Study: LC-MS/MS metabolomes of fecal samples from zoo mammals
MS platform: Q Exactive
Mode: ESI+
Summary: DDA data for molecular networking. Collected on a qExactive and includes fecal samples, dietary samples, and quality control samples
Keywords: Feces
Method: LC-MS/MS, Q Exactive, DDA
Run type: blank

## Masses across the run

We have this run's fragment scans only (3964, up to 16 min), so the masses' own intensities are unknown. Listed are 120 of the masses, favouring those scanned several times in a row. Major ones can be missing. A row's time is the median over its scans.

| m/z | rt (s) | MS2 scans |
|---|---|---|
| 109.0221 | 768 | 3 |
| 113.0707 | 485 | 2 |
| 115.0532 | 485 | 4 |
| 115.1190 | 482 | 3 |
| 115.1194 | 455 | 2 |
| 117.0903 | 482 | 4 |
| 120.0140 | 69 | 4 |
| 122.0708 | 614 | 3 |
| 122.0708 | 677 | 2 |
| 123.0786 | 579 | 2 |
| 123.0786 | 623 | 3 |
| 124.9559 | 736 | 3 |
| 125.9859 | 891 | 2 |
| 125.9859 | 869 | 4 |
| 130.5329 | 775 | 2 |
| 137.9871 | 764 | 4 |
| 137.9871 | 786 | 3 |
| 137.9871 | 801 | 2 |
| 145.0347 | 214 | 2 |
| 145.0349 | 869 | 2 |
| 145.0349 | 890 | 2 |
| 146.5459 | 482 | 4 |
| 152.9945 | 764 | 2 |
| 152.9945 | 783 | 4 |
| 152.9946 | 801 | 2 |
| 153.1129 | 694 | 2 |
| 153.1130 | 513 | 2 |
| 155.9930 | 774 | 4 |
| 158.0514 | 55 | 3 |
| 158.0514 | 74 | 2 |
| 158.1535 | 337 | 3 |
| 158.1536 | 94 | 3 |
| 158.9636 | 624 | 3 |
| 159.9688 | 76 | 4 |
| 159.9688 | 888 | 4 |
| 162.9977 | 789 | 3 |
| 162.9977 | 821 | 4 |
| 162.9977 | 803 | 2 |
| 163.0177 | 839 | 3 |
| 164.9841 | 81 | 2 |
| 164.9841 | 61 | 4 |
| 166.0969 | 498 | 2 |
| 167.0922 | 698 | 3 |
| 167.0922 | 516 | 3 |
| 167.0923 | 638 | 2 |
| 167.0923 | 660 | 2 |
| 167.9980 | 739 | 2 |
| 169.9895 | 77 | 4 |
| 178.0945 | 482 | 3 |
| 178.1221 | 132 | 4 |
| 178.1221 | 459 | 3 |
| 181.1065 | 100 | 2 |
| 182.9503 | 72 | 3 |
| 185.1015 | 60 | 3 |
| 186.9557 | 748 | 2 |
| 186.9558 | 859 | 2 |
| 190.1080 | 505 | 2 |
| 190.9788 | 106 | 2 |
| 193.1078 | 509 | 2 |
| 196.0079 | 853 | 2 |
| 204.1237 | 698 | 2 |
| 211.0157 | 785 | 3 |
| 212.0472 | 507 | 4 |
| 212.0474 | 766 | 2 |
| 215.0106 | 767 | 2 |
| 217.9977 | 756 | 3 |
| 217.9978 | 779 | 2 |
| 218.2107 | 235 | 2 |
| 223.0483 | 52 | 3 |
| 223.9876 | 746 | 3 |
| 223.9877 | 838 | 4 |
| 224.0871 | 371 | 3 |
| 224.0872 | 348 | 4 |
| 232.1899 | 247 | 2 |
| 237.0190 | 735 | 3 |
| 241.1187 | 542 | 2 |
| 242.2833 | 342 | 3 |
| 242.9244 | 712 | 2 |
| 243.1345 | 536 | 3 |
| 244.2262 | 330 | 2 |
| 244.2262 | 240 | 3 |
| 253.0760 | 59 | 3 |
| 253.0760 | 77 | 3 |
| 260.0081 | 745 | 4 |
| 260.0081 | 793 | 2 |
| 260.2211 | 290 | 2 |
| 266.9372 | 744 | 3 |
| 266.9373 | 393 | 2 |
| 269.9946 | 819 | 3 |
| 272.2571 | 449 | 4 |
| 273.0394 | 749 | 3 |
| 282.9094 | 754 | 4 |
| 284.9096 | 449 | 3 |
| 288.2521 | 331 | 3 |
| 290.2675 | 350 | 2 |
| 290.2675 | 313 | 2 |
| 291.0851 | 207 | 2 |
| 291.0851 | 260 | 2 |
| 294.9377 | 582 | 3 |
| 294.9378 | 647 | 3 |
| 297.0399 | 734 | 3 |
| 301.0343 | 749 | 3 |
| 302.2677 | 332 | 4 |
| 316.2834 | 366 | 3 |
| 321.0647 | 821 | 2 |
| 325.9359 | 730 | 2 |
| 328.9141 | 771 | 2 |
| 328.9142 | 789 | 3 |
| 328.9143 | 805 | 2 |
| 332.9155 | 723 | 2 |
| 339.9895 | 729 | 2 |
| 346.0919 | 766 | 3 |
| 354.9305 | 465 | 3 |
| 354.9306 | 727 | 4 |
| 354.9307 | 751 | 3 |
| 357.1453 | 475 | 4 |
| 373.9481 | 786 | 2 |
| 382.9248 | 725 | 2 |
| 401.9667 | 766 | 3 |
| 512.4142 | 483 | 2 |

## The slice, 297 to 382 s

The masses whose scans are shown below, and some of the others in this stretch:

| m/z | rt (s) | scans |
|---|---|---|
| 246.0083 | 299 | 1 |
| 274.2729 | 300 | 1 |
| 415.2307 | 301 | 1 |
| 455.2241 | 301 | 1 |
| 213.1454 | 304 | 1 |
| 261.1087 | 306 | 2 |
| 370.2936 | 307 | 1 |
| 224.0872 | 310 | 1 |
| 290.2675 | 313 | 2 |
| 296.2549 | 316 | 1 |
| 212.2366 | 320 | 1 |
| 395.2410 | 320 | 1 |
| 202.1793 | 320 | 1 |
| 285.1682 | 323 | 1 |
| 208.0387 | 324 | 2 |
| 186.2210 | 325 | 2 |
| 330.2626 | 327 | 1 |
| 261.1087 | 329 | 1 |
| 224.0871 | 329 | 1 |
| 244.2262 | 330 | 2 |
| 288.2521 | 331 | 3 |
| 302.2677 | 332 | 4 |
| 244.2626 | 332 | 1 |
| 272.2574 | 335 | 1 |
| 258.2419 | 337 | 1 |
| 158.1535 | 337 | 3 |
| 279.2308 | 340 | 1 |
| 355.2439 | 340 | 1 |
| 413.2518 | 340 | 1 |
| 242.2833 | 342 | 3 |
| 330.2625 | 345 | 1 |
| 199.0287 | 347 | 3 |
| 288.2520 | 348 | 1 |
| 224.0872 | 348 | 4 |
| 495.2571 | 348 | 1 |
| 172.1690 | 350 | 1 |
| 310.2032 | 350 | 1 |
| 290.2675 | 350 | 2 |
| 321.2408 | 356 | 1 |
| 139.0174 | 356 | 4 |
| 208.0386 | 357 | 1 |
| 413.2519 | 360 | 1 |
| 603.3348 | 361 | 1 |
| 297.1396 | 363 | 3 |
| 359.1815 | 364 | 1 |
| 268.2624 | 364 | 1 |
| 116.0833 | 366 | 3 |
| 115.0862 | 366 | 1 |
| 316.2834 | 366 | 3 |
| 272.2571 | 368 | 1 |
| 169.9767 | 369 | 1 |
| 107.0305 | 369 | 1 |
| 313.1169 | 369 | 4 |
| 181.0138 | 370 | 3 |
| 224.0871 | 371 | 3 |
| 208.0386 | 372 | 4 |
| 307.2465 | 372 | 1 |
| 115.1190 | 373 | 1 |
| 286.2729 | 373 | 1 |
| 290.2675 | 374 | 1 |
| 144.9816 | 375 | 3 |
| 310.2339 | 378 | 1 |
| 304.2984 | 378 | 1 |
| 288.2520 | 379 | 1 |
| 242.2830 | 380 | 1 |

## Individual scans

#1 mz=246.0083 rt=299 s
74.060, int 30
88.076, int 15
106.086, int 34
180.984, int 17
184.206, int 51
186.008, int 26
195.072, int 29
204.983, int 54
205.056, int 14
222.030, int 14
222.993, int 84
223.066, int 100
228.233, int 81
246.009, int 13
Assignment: Not annotated.

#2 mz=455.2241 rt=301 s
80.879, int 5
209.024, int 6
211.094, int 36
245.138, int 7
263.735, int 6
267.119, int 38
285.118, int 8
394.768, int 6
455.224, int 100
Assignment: C21H36NaO9+; most likely C21H36O9 as [M+Na]+. No structure assigned.
Peak formulas, by exact mass: 211.094 = C9H16NaO4+; 245.138 = C12H21O5+; 267.119 = C12H20NaO5+ (loss of C9H16O4); 285.118 = C10H21O9+ (loss of C11H15Na); 455.224 = C21H36NaO9+ (precursor)

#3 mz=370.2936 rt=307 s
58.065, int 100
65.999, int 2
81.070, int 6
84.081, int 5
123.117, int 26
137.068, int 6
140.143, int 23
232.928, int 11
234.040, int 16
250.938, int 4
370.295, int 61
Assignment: Composition C21H40NO4+; not identified further.
Peak formulas, by exact mass: 58.065 = C3H8N+; 81.070 = C6H9+; 84.081 = C5H10N+; 123.117 = C9H15+; 140.143 = C9H18N+; 370.295 = C21H40NO4+ (precursor)

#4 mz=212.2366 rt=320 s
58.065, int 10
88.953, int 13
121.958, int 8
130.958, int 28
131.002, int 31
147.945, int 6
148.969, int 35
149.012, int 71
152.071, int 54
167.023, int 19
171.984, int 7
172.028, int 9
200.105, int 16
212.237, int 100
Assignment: Ion formula probably C14H30N+. This spectrum alone may not be enough to confirm it. Much of the strong signal is not assigned to this ion.

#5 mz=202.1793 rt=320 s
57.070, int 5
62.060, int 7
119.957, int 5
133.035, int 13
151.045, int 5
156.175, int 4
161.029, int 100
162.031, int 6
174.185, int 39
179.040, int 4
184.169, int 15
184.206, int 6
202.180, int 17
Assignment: C11H24NO2+; most likely C11H23NO2 as [M+H]+. No structure assigned.

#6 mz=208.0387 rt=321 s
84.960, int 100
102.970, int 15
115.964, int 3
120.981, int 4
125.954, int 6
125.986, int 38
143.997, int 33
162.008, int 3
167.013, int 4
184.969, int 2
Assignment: Probably not a sample metabolite as such: calcium adduct ion, CaC7H10N3O2+.

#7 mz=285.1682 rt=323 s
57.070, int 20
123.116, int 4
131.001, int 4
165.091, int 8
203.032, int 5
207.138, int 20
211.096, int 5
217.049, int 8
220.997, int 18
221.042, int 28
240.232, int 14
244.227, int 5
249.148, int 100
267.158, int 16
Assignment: C15H25O5+; most likely C15H24O5 as [M+H]+. No structure assigned.
Peak formulas, by exact mass: 57.070 = C4H9+; 123.116 = C9H15+ (loss of C6H10O5); 165.091 = C10H13O2+ (loss of C5H12O3); 207.138 = C13H19O2+ (loss of C2H6O3); 211.096 = C11H15O4+ (loss of C4H10O); 249.148 = C15H21O3+ (loss of 2 H2O); 267.158 = C15H23O4+ (loss of H2O)

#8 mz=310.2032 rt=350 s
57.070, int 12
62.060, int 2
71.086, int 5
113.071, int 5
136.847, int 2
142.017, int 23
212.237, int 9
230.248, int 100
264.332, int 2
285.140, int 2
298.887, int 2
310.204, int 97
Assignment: C14H32NO4S+; most likely C14H31NO4S as [M+H]+. No structure assigned. Class: Organic sulfuric acids and derivatives.
Peak formulas, by exact mass: 57.070 = C4H9+; 71.086 = C5H11+; 142.017 = C2H8NO4S+ (loss of C12H24); 212.237 = C14H30N+ (loss of H2O4S); 230.248 = C14H32NO+ (loss of SO3); 310.204 = C14H32NO4S+ (precursor)

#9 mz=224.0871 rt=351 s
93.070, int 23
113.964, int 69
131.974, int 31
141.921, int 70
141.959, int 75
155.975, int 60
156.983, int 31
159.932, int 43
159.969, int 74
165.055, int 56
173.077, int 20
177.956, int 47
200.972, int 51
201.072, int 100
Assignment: Unassigned.

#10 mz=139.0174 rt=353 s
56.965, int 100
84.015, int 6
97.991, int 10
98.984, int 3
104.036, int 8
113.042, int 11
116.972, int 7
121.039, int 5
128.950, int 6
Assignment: Probably not a sample metabolite as such: calcium adduct ion, CaC4H7N2O+.

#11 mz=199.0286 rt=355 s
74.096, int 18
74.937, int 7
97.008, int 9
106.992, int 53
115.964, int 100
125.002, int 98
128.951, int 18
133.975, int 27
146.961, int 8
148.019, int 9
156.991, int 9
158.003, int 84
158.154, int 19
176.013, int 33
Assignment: No annotation.

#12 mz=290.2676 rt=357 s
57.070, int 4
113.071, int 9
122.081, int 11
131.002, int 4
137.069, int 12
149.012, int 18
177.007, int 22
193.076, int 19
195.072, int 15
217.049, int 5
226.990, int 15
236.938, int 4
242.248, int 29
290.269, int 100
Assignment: Ion formula probably C16H36NO3+.

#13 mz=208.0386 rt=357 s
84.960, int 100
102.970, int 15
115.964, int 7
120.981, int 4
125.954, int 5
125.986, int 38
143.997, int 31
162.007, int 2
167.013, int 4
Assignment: Probably not a sample metabolite as such: calcium adduct ion, CaC7H10N3O2+.

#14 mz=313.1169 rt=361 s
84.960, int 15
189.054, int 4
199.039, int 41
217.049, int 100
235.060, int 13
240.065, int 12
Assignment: Tentative formulas, best first: C17H17N2O4+, score 0.89. Top candidate: [M+H]+ of C17H16N2O4. Under C17H17N2O4+: fragments: 240.065 C14H10NO3+, 217.049 C12H9O4+, 199.039 C12H7O3+, 189.054 C11H9O3+.

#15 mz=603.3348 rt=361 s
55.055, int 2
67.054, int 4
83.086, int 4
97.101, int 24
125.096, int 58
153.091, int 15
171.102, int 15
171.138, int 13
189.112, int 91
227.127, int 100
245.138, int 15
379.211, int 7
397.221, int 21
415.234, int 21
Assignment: Ion formula probably C30H51O12+.
Peak formulas, by exact mass: 67.054 = C5H7+; 83.086 = C6H11+; 97.101 = C7H13+; 125.096 = C8H13O+; 153.091 = C9H13O2+; 171.102 = C9H15O3+; 171.138 = C10H19O2+; 189.112 = C9H17O4+; 227.127 = C12H19O4+; 245.138 = C12H21O5+; 379.211 = C21H31O6+; 397.221 = C21H33O7+

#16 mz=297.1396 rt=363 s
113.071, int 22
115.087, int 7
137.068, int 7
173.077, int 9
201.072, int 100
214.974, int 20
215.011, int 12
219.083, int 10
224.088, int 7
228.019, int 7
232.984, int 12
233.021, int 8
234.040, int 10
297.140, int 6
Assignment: Reads as metal adduct ion.

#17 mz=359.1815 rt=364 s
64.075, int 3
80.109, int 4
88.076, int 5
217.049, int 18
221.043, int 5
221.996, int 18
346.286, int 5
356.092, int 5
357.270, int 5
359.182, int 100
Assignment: Ion formula probably C19H28NaO5+. This scan alone may not settle the call.

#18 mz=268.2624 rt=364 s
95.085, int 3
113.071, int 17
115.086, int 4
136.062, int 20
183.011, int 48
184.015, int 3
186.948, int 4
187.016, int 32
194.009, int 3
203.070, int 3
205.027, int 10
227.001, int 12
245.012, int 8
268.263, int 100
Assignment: Ion formula probably C17H34NO+. Another ion of the same compound would help confirm this. Much of the strong signal is not assigned to this ion.

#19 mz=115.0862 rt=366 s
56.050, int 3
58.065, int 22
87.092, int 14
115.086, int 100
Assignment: C5H11N2O+; most likely C5H10N2O as [M+H]+. No structure assigned.
Candidates for C5H10N2O [M+H]+, with the chance of each: 34% 1,3-Dimethyl-2-imidazolidinone, CN1CCN(C)C1=O; 7% 1-methylpiperazin-2-one, CN1CCNCC1=O; 59% other
Peak formulas, by exact mass: 56.050 = C3H6N+ (loss of C2H5NO); 58.065 = C3H8N+ (loss of C2H3NO); 87.092 = C4H11N2+ (loss of CO); 115.086 = C5H11N2O+ (precursor)

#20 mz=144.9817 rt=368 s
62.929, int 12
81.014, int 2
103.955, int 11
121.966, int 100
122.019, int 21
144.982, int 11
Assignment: Reads as inorganic or metal-containing ion.

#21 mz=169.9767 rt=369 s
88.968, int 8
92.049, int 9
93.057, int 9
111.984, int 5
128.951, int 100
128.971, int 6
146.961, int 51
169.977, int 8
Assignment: Reads as inorganic or metal-containing ion.

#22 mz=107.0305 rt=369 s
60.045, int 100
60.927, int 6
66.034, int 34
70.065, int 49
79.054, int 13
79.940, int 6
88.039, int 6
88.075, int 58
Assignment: No annotation.

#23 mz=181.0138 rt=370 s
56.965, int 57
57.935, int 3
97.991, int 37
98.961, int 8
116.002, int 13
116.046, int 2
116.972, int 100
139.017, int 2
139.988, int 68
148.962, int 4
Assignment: Reads as inorganic or metal-containing ion.

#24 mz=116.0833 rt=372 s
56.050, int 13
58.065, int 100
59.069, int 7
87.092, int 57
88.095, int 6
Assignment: By mass alone: 58.065 C3H8N+, 56.050 C3H6N+.

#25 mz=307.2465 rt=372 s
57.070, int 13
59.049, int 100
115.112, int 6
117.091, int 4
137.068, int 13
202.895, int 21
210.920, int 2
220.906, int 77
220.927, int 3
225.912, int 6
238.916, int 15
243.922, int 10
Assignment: By mass alone: 115.112 C7H15O+, 59.049 C3H7O+, 57.070 C4H9+.

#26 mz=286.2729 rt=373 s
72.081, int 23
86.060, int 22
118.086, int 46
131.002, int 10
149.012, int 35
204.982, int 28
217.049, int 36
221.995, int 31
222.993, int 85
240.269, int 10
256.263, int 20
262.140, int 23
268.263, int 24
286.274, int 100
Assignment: Ion formula probably C17H36NO2+. Much of the strong signal is not assigned to this ion.

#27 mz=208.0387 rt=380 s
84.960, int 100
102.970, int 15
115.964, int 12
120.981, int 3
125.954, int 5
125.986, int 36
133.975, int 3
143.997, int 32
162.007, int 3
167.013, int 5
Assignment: Probably not a sample metabolite as such: calcium adduct ion, CaC7H10N3O2+.

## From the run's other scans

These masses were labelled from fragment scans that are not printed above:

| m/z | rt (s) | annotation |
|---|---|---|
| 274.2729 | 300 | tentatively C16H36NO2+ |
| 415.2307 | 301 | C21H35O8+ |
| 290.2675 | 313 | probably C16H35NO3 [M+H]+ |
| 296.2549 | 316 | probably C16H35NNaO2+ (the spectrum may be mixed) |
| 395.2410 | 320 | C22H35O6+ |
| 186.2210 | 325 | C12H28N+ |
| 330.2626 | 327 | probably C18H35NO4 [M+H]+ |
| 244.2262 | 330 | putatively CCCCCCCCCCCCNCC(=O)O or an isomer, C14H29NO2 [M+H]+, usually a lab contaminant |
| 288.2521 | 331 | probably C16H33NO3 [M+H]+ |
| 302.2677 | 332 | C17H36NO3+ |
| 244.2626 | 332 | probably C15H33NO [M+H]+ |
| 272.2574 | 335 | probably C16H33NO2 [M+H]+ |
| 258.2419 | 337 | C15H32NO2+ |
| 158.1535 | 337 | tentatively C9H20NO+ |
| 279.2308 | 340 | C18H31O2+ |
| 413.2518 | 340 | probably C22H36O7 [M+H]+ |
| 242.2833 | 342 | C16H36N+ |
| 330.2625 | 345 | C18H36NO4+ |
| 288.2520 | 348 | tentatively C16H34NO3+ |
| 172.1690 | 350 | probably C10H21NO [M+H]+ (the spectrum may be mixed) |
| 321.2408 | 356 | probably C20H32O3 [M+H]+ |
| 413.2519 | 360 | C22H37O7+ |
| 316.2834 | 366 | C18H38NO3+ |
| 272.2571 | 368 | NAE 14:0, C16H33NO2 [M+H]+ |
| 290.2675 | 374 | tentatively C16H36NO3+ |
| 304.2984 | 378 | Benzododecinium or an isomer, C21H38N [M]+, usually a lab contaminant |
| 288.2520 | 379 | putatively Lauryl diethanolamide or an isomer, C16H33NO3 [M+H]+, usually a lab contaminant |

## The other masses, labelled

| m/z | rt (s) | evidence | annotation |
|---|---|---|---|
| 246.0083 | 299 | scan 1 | not assigned |
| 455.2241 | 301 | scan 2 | probably C21H36O9 [M+Na]+ |
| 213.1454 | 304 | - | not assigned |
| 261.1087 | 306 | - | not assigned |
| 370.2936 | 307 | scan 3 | C21H40NO4+ |
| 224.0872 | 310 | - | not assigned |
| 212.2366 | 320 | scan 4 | tentatively C14H30N+ (the spectrum may be mixed) |
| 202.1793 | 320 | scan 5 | probably C11H23NO2 [M+H]+ |
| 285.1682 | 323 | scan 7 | probably C15H24O5 [M+H]+ |
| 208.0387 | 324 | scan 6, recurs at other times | probably a calcium adduct ion (perhaps background, or a peak's tail) |
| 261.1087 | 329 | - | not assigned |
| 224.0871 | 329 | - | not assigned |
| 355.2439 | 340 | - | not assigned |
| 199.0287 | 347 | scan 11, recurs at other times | not assigned (perhaps background, or a peak's tail) |
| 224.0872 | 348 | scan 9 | not assigned |
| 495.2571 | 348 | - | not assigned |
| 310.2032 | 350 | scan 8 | probably C14H31NO4S [M+H]+ |
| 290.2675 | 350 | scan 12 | tentatively C16H36NO3+ |
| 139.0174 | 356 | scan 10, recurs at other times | probably a calcium adduct ion (perhaps background, or a peak's tail) |
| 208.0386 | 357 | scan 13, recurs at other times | probably a calcium adduct ion (perhaps background, or a peak's tail) |
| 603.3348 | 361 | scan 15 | tentatively C30H51O12+ |
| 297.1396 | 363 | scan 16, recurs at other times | probably a metal adduct ion (perhaps background, or a peak's tail) |
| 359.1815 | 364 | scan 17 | tentatively C19H28NaO5+ |
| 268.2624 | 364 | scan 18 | tentatively C17H34NO+ (the spectrum may be mixed) |
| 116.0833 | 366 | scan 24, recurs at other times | not assigned (perhaps background, or a peak's tail) |
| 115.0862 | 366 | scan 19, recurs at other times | probably C5H10N2O [M+H]+ (perhaps background, or a peak's tail) |
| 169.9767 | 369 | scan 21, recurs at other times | probably an inorganic or metal-containing ion (perhaps background, or a peak's tail) |
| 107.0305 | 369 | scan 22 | not assigned |
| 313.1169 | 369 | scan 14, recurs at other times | not assigned (perhaps background, or a peak's tail) |
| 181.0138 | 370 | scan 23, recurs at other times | probably an inorganic or metal-containing ion (perhaps background, or a peak's tail) |
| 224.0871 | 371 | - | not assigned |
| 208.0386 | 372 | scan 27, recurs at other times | probably a calcium adduct ion (perhaps background, or a peak's tail) |
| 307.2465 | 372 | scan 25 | not assigned |
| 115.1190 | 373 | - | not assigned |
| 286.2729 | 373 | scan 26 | tentatively C17H36NO2+ (the spectrum may be mixed) |
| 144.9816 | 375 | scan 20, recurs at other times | probably an inorganic or metal-containing ion (perhaps background, or a peak's tail) |
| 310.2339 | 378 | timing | probably [M+Na]+ of the molecule that gives 288.2520 (putatively Lauryl diethanolamide or an isomer), usually a lab contaminant |
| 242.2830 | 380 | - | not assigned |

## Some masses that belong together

- At 379 s, 2 masses probably come from one molecule, putatively Lauryl diethanolamide or an isomer (C16H33NO3), usually a lab contaminant: 288.2520 [M+H]+ and 310.2339 [M+Na]+.